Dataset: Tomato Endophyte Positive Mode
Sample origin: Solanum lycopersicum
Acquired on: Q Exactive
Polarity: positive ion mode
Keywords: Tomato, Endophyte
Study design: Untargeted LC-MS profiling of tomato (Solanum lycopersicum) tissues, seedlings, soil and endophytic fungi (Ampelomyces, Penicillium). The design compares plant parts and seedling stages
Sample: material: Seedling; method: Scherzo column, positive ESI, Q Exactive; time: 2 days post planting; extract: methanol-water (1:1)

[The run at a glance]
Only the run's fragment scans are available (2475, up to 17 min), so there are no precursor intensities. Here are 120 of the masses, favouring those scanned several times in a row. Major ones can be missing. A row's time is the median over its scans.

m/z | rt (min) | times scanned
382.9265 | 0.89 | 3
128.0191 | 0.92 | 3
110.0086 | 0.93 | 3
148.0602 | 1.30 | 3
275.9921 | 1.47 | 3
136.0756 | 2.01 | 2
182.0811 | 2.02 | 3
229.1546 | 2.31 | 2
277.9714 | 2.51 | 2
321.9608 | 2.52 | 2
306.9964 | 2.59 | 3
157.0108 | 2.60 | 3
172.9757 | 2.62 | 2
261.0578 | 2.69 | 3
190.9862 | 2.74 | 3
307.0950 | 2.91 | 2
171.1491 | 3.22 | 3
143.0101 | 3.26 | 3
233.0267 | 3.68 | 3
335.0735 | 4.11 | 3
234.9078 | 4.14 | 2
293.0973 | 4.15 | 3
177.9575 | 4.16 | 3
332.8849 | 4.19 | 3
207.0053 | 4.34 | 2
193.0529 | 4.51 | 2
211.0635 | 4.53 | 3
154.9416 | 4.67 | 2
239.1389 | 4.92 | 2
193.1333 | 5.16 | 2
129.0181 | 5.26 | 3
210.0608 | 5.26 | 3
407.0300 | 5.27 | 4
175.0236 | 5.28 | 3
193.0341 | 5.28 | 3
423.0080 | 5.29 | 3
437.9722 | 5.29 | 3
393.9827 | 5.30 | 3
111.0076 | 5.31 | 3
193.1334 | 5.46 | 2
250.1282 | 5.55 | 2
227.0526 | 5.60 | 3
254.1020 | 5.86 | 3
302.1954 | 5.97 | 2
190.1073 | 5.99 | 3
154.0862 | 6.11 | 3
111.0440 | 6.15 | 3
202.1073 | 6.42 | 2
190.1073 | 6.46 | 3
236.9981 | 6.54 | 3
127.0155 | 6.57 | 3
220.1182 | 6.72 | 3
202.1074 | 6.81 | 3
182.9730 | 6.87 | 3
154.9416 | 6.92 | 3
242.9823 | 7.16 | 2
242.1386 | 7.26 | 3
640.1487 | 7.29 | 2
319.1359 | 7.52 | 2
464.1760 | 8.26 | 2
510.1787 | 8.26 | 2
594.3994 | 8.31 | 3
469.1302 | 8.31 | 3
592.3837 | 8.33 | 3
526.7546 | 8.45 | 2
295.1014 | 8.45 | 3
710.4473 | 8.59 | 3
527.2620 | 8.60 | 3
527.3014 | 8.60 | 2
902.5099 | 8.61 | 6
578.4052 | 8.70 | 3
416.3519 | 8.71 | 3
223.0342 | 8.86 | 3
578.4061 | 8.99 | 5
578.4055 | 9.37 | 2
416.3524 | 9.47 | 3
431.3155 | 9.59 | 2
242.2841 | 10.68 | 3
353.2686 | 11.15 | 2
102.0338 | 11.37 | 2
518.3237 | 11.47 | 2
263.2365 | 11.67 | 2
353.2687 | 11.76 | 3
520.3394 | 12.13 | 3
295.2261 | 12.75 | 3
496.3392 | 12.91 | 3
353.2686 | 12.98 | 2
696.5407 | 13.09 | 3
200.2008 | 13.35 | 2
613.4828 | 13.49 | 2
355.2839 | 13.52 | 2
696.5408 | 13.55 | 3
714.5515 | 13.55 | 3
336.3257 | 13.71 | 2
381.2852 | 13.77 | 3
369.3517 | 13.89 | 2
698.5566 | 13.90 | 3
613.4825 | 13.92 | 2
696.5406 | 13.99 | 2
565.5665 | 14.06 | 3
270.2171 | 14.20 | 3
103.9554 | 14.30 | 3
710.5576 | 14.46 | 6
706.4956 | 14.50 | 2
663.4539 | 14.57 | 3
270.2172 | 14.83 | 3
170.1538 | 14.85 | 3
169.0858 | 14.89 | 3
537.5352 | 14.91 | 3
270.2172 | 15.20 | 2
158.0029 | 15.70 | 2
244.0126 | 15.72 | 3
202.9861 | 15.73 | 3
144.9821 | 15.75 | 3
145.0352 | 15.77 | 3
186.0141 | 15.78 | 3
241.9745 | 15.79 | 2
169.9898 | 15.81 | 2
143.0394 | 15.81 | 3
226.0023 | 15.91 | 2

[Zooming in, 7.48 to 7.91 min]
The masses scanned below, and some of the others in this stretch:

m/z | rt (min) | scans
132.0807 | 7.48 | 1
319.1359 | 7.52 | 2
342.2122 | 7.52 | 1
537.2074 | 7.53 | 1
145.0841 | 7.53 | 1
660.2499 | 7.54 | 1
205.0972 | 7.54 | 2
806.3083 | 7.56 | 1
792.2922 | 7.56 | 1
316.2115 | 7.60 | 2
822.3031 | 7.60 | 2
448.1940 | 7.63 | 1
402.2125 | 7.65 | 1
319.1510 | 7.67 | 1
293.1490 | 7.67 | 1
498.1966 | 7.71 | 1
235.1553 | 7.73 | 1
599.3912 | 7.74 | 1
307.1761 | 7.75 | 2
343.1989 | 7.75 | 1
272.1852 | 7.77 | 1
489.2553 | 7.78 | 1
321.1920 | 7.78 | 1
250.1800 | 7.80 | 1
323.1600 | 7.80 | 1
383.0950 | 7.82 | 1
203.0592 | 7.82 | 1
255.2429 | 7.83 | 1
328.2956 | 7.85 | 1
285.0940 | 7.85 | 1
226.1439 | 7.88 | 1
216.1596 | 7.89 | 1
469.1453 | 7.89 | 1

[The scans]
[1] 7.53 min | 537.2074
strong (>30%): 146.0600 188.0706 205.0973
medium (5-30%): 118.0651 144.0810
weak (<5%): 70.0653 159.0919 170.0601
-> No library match. Tentative formulas, best first: C25H33N2O11+, score 0.48. Small ions: 144.0810 C10H10N+, 118.0651 C8H8N+.

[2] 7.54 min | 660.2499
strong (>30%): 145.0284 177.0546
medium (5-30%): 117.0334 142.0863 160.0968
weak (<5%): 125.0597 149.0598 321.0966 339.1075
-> Ion formula probably C29H42NO16+. (p = 0.84).
Peaks: m/z 117.0334 C8H5O+ | m/z 125.0597 C7H9O2+ | m/z 142.0863 C7H12NO2+ | m/z 145.0284 C9H5O2+ | m/z 160.0968 C7H14NO3+ | m/z 177.0546 C10H9O3+ | m/z 321.0966 C16H17O7+

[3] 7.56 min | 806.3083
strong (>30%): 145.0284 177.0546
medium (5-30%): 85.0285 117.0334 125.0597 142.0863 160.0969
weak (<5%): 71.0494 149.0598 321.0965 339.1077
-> Ion formula probably C35H52NO20+. (p = 0.77).
Peaks: m/z 85.0285 C4H5O2+ | m/z 117.0334 C8H5O+ | m/z 125.0597 C7H9O2+ | m/z 142.0863 C7H12NO2+ | m/z 145.0284 C9H5O2+ | m/z 160.0969 C7H14NO3+ | m/z 177.0546 C10H9O3+

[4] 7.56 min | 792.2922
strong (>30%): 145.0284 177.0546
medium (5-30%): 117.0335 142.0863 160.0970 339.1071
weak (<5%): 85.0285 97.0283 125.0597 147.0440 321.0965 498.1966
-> Ion formula probably C34H50NO20+. This scan alone may not settle the call. (p = 0.69).
Peaks: m/z 117.0335 C8H5O+ | m/z 125.0597 C7H9O2+ | m/z 142.0863 C7H12NO2+ | m/z 145.0284 C9H5O2+ | m/z 160.0970 C7H14NO3+ | m/z 177.0546 C10H9O3+ | m/z 321.0965 C16H17O7+ | m/z 339.1071 C16H19O8+

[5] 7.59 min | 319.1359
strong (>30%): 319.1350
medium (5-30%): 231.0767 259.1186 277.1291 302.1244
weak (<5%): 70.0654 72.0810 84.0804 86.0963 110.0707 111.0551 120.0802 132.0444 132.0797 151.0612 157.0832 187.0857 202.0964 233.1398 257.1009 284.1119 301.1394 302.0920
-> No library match. Formula: undetermined. Small ions: 84.0804 C5H10N+, 70.0654 C4H8N+. Commonly read as 70.0654 (proline immonium), though other structures fit.

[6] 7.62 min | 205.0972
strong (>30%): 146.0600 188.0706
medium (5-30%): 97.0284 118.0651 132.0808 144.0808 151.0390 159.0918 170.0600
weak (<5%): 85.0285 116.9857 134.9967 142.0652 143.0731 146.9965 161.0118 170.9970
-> C11H12N2O2, seen as [M+H]+. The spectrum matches Tryptophan, NC(Cc1c[nH]c2ccccc12)C(=O)O (MSI level 2). Could also be O=C(O)CNCc1c[nH]c2ccccc12. Belongs to Organoheterocyclic compounds / Indoles and derivatives.
Peaks: m/z 118.0651 C8H8N+ (C3H5NO2 lost) | m/z 132.0808 C9H10N+ (C2H3NO2 lost) | m/z 142.0652 C10H8N+ (CH5NO2 lost) | m/z 144.0808 C10H10N+ (CH3NO2 lost) | m/z 146.0600 C9H8NO+ (C2H5NO lost) | m/z 159.0918 C10H11N2+ (CH2O2 lost) | m/z 170.0600 C11H8NO+ (H2O + NH3 lost) | m/z 188.0706 C11H10NO2+ (NH3 lost)

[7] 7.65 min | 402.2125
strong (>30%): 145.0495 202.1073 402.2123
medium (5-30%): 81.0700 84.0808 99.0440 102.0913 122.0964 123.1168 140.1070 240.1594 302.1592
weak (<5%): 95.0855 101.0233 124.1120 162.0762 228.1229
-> C19H32NO8+; most likely C19H31NO8 as [M+H]+. No structure assigned. (p = 0.95). Likely class: Carboxylic acids and derivatives.
Structure candidates for C19H31NO8 [M+H]+, most likely first: CC1(C)CC(OC(=O)CCC(=O)O)CC(C)(C)N1CCOC(=O)CCC(=O)O (in silico) (0.22) | other (0.78)
Peaks: m/z 81.0700 C6H9+ | m/z 84.0808 C5H10N+ | m/z 99.0440 C5H7O2+ | m/z 101.0233 C4H5O3+ | m/z 102.0913 C5H12NO+ | m/z 122.0964 C8H12N+ | m/z 123.1168 C9H15+ | m/z 140.1070 C8H14NO+ | m/z 145.0495 C6H9O4+ | m/z 162.0762 C6H12NO4+ | m/z 202.1073 C9H16NO4+ | m/z 228.1229 C11H18NO4+ | m/z 240.1594 C13H22NO3+ | m/z 302.1592 C14H24NO6+ | m/z 402.2123 precursor

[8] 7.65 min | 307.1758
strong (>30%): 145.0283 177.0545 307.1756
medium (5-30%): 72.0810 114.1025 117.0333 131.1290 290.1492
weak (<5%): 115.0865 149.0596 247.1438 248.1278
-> C15H22N4O3, seen as [M+H]+. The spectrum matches Feruloyl agmatine, COc1cc(C=CC(=O)NCCCCN=C(N)N)ccc1O (MSI level 2). Belongs to Phenylpropanoids and polyketides > Cinnamic acids and derivatives.
Peaks: m/z 72.0810 C4H10N+ | m/z 114.1025 C5H12N3+ (piece *CCCCN=C(N)N) | m/z 131.1290 C5H15N4+ (piece *NCCCCN=C(N)N) | m/z 145.0283 C9H5O2+ | m/z 177.0545 C10H9O3+ feruloyl acylium | m/z 307.1756 precursor

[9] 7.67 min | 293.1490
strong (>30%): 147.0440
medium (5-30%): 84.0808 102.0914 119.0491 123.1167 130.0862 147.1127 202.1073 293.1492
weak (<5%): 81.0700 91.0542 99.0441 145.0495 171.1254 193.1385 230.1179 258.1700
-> C15H21N2O4+; most likely C15H20N2O4 as [M+H]+. No structure assigned. (p = 0.98). Likely class: Cinnamic acids and derivatives.
Structure candidates for C15H20N2O4 [M+H]+, most likely first: NC(CCCCNC(=O)C=Cc1ccc(O)cc1)C(=O)O (in silico) (0.25) | other (0.75)
Peaks: m/z 81.0700 C6H9+ | m/z 84.0808 C5H10N+ | m/z 102.0914 C5H12NO+ | m/z 119.0491 C8H7O+ | m/z 123.1167 C9H15+ | m/z 130.0862 C6H12NO2+ | m/z 145.0495 C6H9O4+ | m/z 147.0440 C9H7O2+ | m/z 147.1127 C6H15N2O2+ | m/z 202.1073 C9H16NO4+ (C6H5N lost) | m/z 293.1492 precursor

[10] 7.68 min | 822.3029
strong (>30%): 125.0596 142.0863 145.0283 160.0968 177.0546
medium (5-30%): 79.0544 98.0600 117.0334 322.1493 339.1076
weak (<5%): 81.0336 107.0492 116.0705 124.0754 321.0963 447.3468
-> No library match. Formula: undetermined. Small ions: 160.0968 C7H14NO3+, 142.0863 C7H12NO2+, 125.0596 C7H9O2+, 98.0600 C5H8NO+, 79.0544 C6H7+.

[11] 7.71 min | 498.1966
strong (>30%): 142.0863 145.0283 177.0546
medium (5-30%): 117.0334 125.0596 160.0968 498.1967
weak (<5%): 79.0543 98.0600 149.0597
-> Composition C23H32NO11+; not identified further. (p = 0.95). Likely class: Cinnamic acids and derivatives.
Peaks: m/z 117.0334 C8H5O+ | m/z 125.0596 C7H9O2+ | m/z 142.0863 C7H12NO2+ | m/z 145.0283 C9H5O2+ | m/z 160.0968 C7H14NO3+ | m/z 177.0546 C10H9O3+ | m/z 498.1967 precursor

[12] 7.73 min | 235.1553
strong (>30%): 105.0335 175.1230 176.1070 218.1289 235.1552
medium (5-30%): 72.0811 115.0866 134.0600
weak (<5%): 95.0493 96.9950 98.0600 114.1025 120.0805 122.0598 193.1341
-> Composition C12H19N4O+; not identified further. (p = 1.00). Likely class: Benzene and substituted derivatives.
Peaks: m/z 72.0811 C4H10N+ | m/z 105.0335 C7H5O+ | m/z 115.0866 C5H11N2O+ | m/z 134.0600 C8H8NO+ | m/z 175.1230 C11H15N2+ (CH4N2O lost) | m/z 176.1070 C11H14NO+ (CH5N3 lost) | m/z 218.1289 C12H16N3O+ (NH3 lost) | m/z 235.1552 precursor

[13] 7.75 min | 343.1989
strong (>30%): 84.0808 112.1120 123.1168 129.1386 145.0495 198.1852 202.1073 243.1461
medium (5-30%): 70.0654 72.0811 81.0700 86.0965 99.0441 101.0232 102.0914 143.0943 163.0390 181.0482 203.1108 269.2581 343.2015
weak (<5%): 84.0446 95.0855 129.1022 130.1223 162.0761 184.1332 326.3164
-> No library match. Formula: undetermined. Small ions: 129.1386 C7H17N2+, 123.1168 C9H15+, 112.1120 C7H14N+, 102.0914 C5H12NO+, 101.0232 C4H5O3+, 99.0441 C5H7O2+, 86.0965 C5H12N+, 84.0808 C5H10N+, 81.0700 C6H9+, 72.0811 C4H10N+, 70.0654 C4H8N+. Commonly read as 86.0965 (leucine or isoleucine immonium), 84.0808 (lysine or pipecolate immonium), 70.0654 (proline immonium), though other structures fit.

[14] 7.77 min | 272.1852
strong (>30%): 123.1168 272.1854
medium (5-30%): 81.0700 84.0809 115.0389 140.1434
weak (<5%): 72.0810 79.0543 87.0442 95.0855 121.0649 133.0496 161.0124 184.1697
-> C14H26NO4+; most likely C14H25NO4 as [M+H]+. No structure assigned. (p = 0.95).
Structure candidates for C14H25NO4 [M+H]+, most likely first: CC1(C)CC(OC(=O)CCCC(=O)O)CC(C)(C)N1 (0.44) | COC(=O)CCC(=O)OC1CC(C)(C)NC(C)(C)C1 (0.19) | CC(CC(=O)OC1CC(C)(C)NC(C)(C)C1)C(=O)O (0.05) | other (0.32)
Peaks: m/z 72.0810 C4H10N+ | m/z 81.0700 C6H9+ | m/z 84.0809 C5H10N+ | m/z 95.0855 C7H11+ | m/z 115.0389 C5H7O3+ | m/z 121.0649 C8H9O+ | m/z 123.1168 C9H15+ | m/z 133.0496 C5H9O4+ | m/z 140.1434 C9H18N+ | m/z 184.1697 C11H22NO+ (C3H4O3 lost) | m/z 272.1854 precursor

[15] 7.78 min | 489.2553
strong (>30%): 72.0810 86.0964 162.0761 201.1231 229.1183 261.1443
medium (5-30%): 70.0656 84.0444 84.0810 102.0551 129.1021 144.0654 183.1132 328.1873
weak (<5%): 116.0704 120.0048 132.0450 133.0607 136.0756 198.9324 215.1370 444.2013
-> C21H37N4O9+; most likely C21H36N4O9 as [M+H]+. No structure assigned. (p = 1.00).
Peaks: m/z 70.0656 C4H8N+ | m/z 72.0810 C4H10N+ | m/z 84.0444 C4H6NO+ | m/z 84.0810 C5H10N+ | m/z 86.0964 C5H12N+ | m/z 102.0551 C4H8NO2+ | m/z 129.1021 C6H13N2O+ | m/z 144.0654 C6H10NO3+ | m/z 162.0761 C6H12NO4+ | m/z 183.1132 C9H15N2O2+ | m/z 201.1231 C9H17N2O3+ | m/z 229.1183 C10H17N2O4+ | m/z 261.1443 C11H21N2O5+ | m/z 328.1873 C15H26N3O5+

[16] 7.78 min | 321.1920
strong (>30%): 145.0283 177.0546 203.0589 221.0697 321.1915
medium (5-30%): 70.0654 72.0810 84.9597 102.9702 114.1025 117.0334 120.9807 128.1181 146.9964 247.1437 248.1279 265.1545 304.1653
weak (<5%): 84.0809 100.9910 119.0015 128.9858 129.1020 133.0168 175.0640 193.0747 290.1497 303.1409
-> C16H25N4O3+; most likely C16H24N4O3 as [M+H]+. No structure assigned. (p = 0.97). Likely class: Cinnamic acids and derivatives.
Structure candidates for C16H24N4O3 [M+H]+, most likely first: CNC(=N)NCCCCNC(=O)C=Cc1ccc(O)c(OC)c1 (in silico) (0.07) | COc1cc(C=CC(=O)NCCCCCNC(=N)N)ccc1O (in silico) (0.05) | other (0.88)
Peaks: m/z 70.0654 C4H8N+ | m/z 72.0810 C4H10N+ | m/z 114.1025 C5H12N3+ | m/z 117.0334 C8H5O+ | m/z 128.1181 C6H14N3+ | m/z 145.0283 C9H5O2+ | m/z 177.0546 C10H9O3+ | m/z 247.1437 C14H19N2O2+ (C2H6N2O lost) | m/z 248.1279 C14H18NO3+ (C2H7N3 lost) | m/z 265.1545 C14H21N2O3+ (C2H4N2 lost) | m/z 304.1653 C16H22N3O3+ (NH3 lost) | m/z 321.1915 precursor

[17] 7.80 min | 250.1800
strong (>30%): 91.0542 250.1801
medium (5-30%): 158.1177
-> Composition C15H24NO2+; not identified further. (p = 1.00).
Structure candidates, most likely first: C[N+](C)(CCCCCC(=O)O)Cc1ccccc1 as [M]+ (in silico) (0.09) | CCOC(=O)C[N+](CC)(CC)Cc1ccccc1 as [M]+ (in silico) (0.04) | 1-phenylmethoxy-3-piperidin-1-ylpropan-2-ol, OC(COCc1ccccc1)CN1CCCCC1 as [M+H]+ (0.04) | other (0.83)
Peaks: m/z 91.0542 C7H7+ | m/z 158.1177 C8H16NO2+ (C7H8 lost) | m/z 250.1801 precursor

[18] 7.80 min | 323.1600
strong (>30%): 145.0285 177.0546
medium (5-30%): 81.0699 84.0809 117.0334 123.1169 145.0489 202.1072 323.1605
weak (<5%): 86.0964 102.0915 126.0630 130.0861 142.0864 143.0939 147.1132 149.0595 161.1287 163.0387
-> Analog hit: Feruloylputrescine | COc1cc(C=CC(=O)NCCCCN)ccc1O | [M+H]+ | delta +58.0055 | +C2H2O2. Likely C16H22N2O5, observed as [M+H]+. The scaffold is a hypothesis.
Peaks: m/z 117.0334 C8H5O+ | m/z 130.0861 C6H12NO2+ | m/z 145.0285 C9H5O2+ | m/z 147.1132 C6H15N2O2+ | m/z 149.0595 C9H9O2+ | m/z 163.0387 C9H7O3+ | m/z 177.0546 C10H9O3+ | m/z 323.1605 precursor

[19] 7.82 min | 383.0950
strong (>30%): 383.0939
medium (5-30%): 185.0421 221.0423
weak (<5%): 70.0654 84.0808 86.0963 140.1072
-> C15H20NaO10+; most likely C15H20O10 as [M+Na]+. No structure assigned. (p = 0.99).
Structure candidates for C15H20O10 [M+Na]+, most likely first: Benzoic acid + 1O, 2MeO, O-Hex, COc1cc(C(=O)OC2OC(CO)C(O)C(O)C2O)cc(OC)c1O (0.07) | Glucosyringic acid, COc1cc(C(=O)O)cc(OC)c1OC1OC(CO)C(O)C(O)C1O (0.07) | other (0.86)
Peaks: m/z 185.0421 C6H10NaO5+ | m/z 221.0423 C9H10NaO5+ | m/z 383.0939 precursor

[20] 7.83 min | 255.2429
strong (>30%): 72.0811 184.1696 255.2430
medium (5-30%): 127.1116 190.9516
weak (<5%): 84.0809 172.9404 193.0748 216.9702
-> Composition C15H31N2O+; not identified further. (p = 0.99).
Structure candidates for C15H30N2O [M+H]+, most likely first: CCCCCCCC(=O)NCCCN1CCCC1 (in silico) (0.15) | other (0.85)
Peaks: m/z 72.0811 C4H10N+ | m/z 84.0809 C5H10N+ | m/z 127.1116 C8H15O+ | m/z 184.1696 C11H22NO+ (C4H9N lost) | m/z 255.2430 precursor

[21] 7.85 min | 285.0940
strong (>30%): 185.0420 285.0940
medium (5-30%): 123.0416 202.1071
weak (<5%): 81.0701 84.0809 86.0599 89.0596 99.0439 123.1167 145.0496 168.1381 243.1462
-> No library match. Tentative formulas, best first: C11H18NaO7+, score 0.63. The first would be C11H18O7 as [M+Na]+. If C11H18NaO7+: fragment formulas: 185.0420 C6H10NaO5+, 145.0496 C6H9O4+, 123.1167 C9H15+, 123.0416 C5H8NaO2+, 81.0701 C6H9+. Mass differences fit C6H10O5 to 123.0416.

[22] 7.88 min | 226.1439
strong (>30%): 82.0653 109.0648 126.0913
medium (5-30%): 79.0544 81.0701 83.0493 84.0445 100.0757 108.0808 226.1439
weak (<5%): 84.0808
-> Composition C12H20NO3+; not identified further. (p = 0.99).
Peaks: m/z 79.0544 C6H7+ | m/z 81.0701 C6H9+ | m/z 82.0653 C5H8N+ | m/z 83.0493 C5H7O+ | m/z 84.0445 C4H6NO+ | m/z 100.0757 C5H10NO+ | m/z 108.0808 C7H10N+ | m/z 109.0648 C7H9O+ | m/z 126.0913 C7H12NO+ | m/z 226.1439 precursor

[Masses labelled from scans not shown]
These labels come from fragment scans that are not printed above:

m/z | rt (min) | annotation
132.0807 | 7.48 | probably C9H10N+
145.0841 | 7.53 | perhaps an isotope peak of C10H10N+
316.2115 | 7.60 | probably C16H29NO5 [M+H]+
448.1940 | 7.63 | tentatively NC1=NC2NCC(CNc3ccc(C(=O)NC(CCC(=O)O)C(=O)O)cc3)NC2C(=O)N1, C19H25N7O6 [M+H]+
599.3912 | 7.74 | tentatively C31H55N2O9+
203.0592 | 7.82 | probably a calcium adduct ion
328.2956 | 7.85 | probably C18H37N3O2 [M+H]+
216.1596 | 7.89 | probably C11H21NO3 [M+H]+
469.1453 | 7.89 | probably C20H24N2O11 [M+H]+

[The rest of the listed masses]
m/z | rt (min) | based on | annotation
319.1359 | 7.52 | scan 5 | no label
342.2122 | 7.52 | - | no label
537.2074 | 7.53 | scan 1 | no label
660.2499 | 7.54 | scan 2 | tentatively C29H42NO16+
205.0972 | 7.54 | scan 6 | putatively Tryptophan or an isomer, C11H12N2O2 [M+H]+
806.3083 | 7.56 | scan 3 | tentatively C35H52NO20+
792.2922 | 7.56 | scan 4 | tentatively C34H50NO20+
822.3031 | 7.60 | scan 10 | no label
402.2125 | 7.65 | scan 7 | probably C19H31NO8 [M+H]+
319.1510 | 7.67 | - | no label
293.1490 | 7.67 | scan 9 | probably C15H20N2O4 [M+H]+
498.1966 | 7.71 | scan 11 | C23H32NO11+
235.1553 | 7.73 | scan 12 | C12H19N4O+
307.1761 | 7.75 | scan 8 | putatively Feruloyl agmatine, C15H22N4O3 [M+H]+
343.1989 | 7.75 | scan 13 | no label
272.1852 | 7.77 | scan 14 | probably C14H25NO4 [M+H]+
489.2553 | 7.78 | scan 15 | probably C21H36N4O9 [M+H]+
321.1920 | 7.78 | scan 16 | probably C16H24N4O3 [M+H]+
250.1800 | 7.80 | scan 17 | C15H24NO2+
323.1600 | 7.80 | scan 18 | probably C16H22N2O5 [M+H]+
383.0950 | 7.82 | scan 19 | probably C15H20O10 [M+Na]+
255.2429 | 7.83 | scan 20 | C15H31N2O+
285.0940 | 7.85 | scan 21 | no label
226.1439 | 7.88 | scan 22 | C12H20NO3+